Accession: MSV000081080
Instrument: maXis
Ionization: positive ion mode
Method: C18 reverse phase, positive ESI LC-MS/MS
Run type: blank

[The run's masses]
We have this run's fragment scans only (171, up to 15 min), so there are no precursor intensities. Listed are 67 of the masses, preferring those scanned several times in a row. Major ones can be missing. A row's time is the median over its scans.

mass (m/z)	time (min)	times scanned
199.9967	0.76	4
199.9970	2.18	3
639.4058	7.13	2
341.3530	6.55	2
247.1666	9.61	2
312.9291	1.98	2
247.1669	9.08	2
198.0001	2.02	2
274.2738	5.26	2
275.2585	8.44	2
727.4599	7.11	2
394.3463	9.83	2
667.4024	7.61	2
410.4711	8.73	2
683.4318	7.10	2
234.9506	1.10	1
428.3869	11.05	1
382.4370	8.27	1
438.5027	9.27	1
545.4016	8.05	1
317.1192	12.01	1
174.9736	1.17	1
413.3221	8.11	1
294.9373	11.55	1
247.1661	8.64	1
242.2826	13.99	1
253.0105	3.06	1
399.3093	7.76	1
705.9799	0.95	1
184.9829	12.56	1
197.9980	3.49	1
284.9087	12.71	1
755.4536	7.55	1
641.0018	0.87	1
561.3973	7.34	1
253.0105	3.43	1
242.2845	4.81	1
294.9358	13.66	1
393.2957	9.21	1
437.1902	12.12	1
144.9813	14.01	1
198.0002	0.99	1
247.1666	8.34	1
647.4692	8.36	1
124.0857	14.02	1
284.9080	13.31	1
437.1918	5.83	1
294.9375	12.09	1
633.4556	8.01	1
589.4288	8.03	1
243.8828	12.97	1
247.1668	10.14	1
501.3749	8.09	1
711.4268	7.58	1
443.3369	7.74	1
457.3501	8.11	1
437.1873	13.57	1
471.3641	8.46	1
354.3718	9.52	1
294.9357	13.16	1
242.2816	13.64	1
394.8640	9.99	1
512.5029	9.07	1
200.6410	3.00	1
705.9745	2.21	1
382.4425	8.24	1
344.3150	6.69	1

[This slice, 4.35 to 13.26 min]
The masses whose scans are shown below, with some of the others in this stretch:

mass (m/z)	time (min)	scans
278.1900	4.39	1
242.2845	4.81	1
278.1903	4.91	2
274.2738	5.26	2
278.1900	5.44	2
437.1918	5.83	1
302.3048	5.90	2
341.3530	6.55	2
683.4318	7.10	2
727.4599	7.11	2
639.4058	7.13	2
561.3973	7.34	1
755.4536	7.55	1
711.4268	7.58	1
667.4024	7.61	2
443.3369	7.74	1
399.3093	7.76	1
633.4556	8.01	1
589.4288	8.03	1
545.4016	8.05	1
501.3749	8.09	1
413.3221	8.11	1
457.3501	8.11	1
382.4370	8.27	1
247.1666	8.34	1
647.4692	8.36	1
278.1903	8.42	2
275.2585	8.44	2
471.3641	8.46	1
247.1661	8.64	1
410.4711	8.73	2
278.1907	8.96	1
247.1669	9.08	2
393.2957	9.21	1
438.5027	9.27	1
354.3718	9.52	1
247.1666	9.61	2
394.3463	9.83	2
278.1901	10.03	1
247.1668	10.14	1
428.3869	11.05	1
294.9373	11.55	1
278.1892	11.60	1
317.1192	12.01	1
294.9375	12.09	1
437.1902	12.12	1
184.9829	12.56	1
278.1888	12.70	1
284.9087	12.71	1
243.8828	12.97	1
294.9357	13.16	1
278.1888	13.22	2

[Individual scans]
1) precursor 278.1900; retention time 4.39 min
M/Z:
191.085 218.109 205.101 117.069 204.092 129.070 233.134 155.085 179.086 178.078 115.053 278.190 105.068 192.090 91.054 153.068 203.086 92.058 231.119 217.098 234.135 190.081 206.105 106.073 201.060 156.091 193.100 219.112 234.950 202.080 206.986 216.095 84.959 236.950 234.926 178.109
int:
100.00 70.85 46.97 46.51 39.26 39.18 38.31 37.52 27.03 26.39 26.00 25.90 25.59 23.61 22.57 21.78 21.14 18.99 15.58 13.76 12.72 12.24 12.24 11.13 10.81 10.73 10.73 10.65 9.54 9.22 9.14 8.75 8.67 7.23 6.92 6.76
Composition C20H24N+; not identified further. This scan alone may not settle the call.
Peak formulas, by exact mass: m/z 91.054 C7H7+ | m/z 117.069 C9H9+ | m/z 129.070 C10H9+ | m/z 155.085 C12H11+ | m/z 191.085 C15H11+ (loss of C5H13N) | m/z 193.100 C15H13+ (loss of C5H11N) | m/z 204.092 C16H12+• | m/z 205.101 C16H13+ (loss of C4H11N) | m/z 218.109 C17H14+• | m/z 278.190 C20H24N+ (precursor)

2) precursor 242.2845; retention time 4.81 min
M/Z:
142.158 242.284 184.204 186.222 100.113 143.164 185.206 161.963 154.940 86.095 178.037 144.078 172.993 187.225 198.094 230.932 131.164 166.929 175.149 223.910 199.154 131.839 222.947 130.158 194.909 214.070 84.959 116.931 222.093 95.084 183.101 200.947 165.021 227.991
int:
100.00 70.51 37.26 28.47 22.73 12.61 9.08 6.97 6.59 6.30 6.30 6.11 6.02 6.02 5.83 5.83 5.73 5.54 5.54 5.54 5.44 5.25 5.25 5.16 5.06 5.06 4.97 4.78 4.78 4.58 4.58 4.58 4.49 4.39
Composition C16H36N+; not identified further. Likely class: Organonitrogen compounds. This scan alone may not settle the call.
Peak formulas, by exact mass: m/z 86.095 C5H12N+ | m/z 130.158 C8H20N+ | m/z 142.158 C9H20N+ | m/z 184.204 C12H26N+ (loss of C4H10) | m/z 186.222 C12H28N+ (loss of C4H8) | m/z 242.284 C16H36N+ (precursor)

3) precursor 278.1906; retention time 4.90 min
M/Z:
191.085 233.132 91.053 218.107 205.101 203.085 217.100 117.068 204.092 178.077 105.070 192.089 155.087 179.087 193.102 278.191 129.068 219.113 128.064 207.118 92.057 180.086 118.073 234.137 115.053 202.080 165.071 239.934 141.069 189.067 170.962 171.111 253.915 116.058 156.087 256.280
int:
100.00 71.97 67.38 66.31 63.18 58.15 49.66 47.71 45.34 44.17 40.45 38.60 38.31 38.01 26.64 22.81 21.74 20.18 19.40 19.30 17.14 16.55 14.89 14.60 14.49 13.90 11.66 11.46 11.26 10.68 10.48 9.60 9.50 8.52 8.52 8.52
Composition C20H24N+; not identified further. This scan alone may not settle the call.

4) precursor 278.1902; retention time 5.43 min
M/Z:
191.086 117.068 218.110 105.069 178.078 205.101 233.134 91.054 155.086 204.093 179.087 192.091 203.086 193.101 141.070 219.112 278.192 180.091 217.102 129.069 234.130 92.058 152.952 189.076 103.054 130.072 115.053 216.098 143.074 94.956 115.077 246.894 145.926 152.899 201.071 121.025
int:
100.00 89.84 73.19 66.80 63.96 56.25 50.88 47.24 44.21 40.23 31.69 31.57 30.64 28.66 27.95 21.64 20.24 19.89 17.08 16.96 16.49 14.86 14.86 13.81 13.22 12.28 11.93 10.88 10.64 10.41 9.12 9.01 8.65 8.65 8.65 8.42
Composition C20H24N+; not identified further. This scan alone may not settle the call.

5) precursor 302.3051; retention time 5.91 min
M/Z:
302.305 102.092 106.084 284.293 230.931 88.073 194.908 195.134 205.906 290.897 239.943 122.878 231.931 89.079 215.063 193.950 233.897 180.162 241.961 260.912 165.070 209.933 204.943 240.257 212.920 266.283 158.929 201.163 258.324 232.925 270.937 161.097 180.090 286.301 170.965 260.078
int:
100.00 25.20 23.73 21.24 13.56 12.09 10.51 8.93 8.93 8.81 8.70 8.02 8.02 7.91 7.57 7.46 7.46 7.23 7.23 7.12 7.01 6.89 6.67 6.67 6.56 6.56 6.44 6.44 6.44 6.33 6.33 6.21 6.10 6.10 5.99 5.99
Composition C18H40NO2+; not identified further.

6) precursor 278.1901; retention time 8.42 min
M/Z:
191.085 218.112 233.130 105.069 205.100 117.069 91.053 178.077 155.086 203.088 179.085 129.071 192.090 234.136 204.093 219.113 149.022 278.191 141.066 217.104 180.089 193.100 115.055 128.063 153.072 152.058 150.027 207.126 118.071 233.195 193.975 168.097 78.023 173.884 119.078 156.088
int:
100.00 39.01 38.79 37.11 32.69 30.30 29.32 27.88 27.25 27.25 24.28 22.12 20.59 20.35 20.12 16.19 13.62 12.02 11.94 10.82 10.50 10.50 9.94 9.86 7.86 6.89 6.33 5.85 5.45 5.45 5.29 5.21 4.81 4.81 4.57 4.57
Composition C20H24N+; not identified further. This scan alone may not settle the call.
Peak formulas, by exact mass: m/z 105.069 C8H9+ | m/z 115.055 C9H7+ | m/z 117.069 C9H9+ | m/z 155.086 C12H11+ | m/z 178.077 C14H10+• | m/z 179.085 C14H11+ (loss of C6H13N) | m/z 191.085 C15H11+ (loss of C5H13N) | m/z 193.100 C15H13+ (loss of C5H11N) | m/z 204.093 C16H12+• | m/z 205.100 C16H13+ (loss of C4H11N) | m/z 278.191 C20H24N+ (precursor)

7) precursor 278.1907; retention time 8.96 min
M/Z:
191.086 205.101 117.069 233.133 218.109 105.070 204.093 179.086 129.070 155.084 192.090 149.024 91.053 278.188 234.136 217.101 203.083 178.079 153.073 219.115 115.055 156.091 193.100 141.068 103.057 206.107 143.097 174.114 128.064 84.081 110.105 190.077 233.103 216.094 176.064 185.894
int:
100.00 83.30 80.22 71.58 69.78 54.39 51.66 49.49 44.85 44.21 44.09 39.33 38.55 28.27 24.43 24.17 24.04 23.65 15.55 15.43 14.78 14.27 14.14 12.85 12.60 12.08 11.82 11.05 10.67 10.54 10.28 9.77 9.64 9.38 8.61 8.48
Composition C20H24N+; not identified further. This scan alone may not settle the call.

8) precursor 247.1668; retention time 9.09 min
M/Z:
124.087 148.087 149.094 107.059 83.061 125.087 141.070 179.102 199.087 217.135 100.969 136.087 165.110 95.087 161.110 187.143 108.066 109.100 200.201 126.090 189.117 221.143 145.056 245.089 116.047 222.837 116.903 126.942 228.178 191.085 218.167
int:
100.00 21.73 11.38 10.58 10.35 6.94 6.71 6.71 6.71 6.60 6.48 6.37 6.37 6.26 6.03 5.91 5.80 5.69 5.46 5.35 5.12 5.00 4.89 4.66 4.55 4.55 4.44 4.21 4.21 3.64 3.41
Composition C12H19N6+; not identified further. This scan alone may not settle the call.
Peak formulas, by exact mass: m/z 83.061 C4H7N2+ | m/z 109.100 C8H13+ | m/z 124.087 C6H10N3+ | m/z 136.087 C7H10N3+ | m/z 148.087 C8H10N3+ (loss of C4H9N3) | m/z 149.094 C8H11N3+•

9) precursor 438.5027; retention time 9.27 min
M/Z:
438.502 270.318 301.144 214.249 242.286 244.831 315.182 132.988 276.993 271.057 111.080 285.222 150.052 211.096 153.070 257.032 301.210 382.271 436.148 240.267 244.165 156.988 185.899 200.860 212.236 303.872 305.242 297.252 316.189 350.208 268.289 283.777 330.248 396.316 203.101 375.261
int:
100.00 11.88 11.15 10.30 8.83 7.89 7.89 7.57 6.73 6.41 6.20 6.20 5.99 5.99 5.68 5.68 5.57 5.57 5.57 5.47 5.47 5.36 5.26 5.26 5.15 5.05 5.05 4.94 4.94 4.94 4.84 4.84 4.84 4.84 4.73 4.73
Tentative composition C30H64N+.

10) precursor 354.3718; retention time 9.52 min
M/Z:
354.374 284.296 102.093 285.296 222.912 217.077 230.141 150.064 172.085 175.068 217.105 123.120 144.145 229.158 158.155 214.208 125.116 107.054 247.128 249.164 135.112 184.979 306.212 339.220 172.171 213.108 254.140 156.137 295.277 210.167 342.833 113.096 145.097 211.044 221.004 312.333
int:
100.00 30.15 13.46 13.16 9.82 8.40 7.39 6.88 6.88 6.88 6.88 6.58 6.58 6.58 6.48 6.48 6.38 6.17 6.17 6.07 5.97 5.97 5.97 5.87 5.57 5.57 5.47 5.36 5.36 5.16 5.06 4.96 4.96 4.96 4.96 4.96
Small ions: 145.097 C6H13N2O2+, 135.112 C5H15N2O2+, 113.096 C7H13O+.

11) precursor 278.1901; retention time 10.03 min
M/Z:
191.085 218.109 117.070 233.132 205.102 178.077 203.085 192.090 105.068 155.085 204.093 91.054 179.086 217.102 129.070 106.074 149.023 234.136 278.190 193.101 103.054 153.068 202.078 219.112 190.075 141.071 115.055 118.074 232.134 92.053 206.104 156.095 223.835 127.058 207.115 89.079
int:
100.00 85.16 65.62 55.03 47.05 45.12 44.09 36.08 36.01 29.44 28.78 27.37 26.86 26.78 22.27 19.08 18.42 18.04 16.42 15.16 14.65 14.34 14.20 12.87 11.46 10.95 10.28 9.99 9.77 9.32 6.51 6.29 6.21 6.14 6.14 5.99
Composition C20H24N+; not identified further.

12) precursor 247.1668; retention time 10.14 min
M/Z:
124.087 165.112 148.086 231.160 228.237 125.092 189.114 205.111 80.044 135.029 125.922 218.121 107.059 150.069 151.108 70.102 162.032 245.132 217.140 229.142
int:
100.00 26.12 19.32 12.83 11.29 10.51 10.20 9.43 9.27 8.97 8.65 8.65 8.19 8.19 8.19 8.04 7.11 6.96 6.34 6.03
Composition C12H19N6+; not identified further. This scan alone may not settle the call.
Peak formulas, by exact mass: m/z 107.059 C6H7N2+ | m/z 124.087 C6H10N3+ | m/z 148.086 C8H10N3+ (loss of C4H9N3) | m/z 165.112 C8H13N4+ (loss of C4H6N2) | m/z 189.114 C10H13N4+ (loss of C2H6N2)

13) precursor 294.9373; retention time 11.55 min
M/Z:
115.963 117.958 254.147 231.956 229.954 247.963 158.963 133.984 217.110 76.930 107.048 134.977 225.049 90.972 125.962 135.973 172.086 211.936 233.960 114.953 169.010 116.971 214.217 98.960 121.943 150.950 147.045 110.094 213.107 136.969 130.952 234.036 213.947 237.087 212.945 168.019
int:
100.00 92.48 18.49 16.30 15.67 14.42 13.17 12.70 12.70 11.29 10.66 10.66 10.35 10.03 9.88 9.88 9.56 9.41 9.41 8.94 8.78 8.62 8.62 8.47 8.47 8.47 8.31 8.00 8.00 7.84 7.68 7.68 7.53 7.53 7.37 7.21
Likely salt cluster ion.

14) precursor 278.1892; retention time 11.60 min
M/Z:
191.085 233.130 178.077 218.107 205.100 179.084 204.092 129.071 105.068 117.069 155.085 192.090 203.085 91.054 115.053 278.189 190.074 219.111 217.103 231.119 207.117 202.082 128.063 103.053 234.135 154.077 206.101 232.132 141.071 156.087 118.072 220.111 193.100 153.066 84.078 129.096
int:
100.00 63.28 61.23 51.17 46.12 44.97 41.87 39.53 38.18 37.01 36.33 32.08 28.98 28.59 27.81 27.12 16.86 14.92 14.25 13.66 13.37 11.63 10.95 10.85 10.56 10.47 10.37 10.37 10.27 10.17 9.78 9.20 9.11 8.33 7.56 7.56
Composition C20H24N+; not identified further. This scan alone may not settle the call.
Peak formulas, by exact mass: m/z 91.054 C7H7+ | m/z 103.053 C8H7+ | m/z 117.069 C9H9+ | m/z 154.077 C12H10+• | m/z 155.085 C12H11+ | m/z 178.077 C14H10+• | m/z 179.084 C14H11+ (loss of C6H13N) | m/z 191.085 C15H11+ (loss of C5H13N) | m/z 193.100 C15H13+ (loss of C5H11N) | m/z 204.092 C16H12+• | m/z 205.100 C16H13+ (loss of C4H11N) | m/z 218.107 C17H14+• | m/z 278.189 C20H24N+ (precursor)

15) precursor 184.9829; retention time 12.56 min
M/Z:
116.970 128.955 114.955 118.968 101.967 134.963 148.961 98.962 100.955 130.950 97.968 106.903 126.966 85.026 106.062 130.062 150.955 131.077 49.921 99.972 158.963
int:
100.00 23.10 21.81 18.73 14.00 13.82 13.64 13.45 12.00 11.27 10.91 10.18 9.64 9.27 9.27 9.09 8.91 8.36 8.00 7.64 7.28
Likely inorganic or metal-containing ion.

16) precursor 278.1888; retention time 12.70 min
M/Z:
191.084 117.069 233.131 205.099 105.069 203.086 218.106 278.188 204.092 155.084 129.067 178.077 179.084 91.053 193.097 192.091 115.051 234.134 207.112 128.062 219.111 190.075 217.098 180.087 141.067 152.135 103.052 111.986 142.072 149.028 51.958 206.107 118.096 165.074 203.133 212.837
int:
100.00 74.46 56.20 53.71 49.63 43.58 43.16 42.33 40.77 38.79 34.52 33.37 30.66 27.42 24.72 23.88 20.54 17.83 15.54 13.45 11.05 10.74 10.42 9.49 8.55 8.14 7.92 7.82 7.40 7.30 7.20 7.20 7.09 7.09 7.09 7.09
Composition C20H24N+; not identified further. This scan alone may not settle the call.

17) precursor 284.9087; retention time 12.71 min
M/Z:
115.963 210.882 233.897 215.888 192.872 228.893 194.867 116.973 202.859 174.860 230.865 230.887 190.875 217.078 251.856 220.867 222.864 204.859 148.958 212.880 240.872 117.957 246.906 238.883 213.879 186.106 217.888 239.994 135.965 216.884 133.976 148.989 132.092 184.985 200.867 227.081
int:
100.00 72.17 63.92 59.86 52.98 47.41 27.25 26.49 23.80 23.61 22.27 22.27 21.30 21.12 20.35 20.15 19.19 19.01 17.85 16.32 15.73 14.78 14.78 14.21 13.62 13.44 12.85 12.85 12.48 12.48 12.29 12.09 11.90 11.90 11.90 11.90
Likely inorganic or metal-containing ion.

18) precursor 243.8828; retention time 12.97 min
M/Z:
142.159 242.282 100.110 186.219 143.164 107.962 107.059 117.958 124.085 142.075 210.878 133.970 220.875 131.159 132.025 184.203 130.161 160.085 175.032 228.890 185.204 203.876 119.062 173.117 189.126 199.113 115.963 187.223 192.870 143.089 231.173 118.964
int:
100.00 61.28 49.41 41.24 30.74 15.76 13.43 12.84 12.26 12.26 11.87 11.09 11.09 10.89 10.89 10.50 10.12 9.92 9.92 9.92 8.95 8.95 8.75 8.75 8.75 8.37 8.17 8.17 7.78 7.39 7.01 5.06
No confident match or formula.

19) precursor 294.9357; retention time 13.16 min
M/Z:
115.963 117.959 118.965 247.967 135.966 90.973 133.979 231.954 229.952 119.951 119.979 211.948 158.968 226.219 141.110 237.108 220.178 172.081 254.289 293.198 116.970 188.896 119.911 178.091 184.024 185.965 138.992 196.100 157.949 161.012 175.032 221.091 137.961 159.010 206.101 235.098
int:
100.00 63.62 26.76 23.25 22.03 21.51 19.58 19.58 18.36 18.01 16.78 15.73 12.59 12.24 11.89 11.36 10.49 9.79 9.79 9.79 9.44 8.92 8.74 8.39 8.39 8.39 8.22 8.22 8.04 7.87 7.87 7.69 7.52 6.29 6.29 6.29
Likely salt cluster ion.

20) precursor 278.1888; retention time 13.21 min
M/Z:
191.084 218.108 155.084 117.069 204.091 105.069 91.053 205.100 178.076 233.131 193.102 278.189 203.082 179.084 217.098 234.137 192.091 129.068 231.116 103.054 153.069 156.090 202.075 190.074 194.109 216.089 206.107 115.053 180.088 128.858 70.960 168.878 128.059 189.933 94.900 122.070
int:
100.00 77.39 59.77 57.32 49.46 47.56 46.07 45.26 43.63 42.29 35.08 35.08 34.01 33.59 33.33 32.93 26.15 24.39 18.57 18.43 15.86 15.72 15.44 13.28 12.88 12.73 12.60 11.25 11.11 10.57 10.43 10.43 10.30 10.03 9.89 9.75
Tentative composition C20H24N+. This scan alone may not settle the call.
Peak formulas, by exact mass: m/z 103.054 C8H7+ | m/z 105.069 C8H9+ | m/z 115.053 C9H7+ | m/z 117.069 C9H9+ | m/z 153.069 C12H9+ | m/z 155.084 C12H11+ | m/z 179.084 C14H11+ (loss of C6H13N) | m/z 191.084 C15H11+ (loss of C5H13N) | m/z 205.100 C16H13+ (loss of C4H11N) | m/z 218.108 C17H14+• | m/z 233.131 C18H17+ (loss of C2H7N) | m/z 278.189 C20H24N+ (precursor)

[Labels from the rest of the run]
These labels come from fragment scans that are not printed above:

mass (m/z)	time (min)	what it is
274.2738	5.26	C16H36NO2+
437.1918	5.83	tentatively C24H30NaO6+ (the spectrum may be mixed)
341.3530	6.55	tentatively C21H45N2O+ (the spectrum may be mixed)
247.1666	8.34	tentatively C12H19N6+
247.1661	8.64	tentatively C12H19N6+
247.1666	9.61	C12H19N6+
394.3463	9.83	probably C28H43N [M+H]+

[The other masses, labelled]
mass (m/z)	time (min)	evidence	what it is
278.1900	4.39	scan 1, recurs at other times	probably C20H24N+ (perhaps background, or a peak's tail)
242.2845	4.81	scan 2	probably C16H36N+
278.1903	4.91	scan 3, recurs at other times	probably C20H24N+ (perhaps background, or a peak's tail)
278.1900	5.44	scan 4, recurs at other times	probably C20H24N+ (perhaps background, or a peak's tail)
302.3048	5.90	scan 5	probably C18H40NO2+
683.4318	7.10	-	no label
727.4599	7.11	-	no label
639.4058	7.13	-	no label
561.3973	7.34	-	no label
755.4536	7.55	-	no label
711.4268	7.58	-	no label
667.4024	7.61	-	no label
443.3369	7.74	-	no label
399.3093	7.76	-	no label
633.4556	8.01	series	probably an ethoxylated polymer, one of a series with steps of C2H4O
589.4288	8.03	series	probably an ethoxylated polymer, one of a series with steps of C2H4O
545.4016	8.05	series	probably an ethoxylated polymer, one of a series with steps of C2H4O
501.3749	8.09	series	probably an ethoxylated polymer, one of a series with steps of C2H4O
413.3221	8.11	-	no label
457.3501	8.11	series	probably an ethoxylated polymer, one of a series with steps of C2H4O
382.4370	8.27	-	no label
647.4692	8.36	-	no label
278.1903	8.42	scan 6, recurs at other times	probably C20H24N+ (perhaps background, or a peak's tail)
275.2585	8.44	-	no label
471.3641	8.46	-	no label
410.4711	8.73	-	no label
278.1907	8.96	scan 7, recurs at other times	probably C20H24N+ (perhaps background, or a peak's tail)
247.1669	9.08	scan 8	probably C12H19N6+
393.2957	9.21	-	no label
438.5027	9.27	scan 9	tentatively C30H64N+
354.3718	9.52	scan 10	no label
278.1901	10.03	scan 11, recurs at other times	probably C20H24N+ (perhaps background, or a peak's tail)
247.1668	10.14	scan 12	probably C12H19N6+
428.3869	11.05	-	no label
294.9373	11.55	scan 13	probably a salt cluster ion
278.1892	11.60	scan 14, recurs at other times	probably C20H24N+ (perhaps background, or a peak's tail)
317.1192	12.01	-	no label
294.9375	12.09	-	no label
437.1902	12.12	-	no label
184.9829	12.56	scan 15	probably an inorganic or metal-containing ion
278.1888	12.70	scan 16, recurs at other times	probably C20H24N+ (perhaps background, or a peak's tail)
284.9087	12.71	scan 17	probably an inorganic or metal-containing ion
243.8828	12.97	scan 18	no label
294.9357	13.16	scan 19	probably a salt cluster ion
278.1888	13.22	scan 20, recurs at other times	tentatively C20H24N+ (perhaps background, or a peak's tail)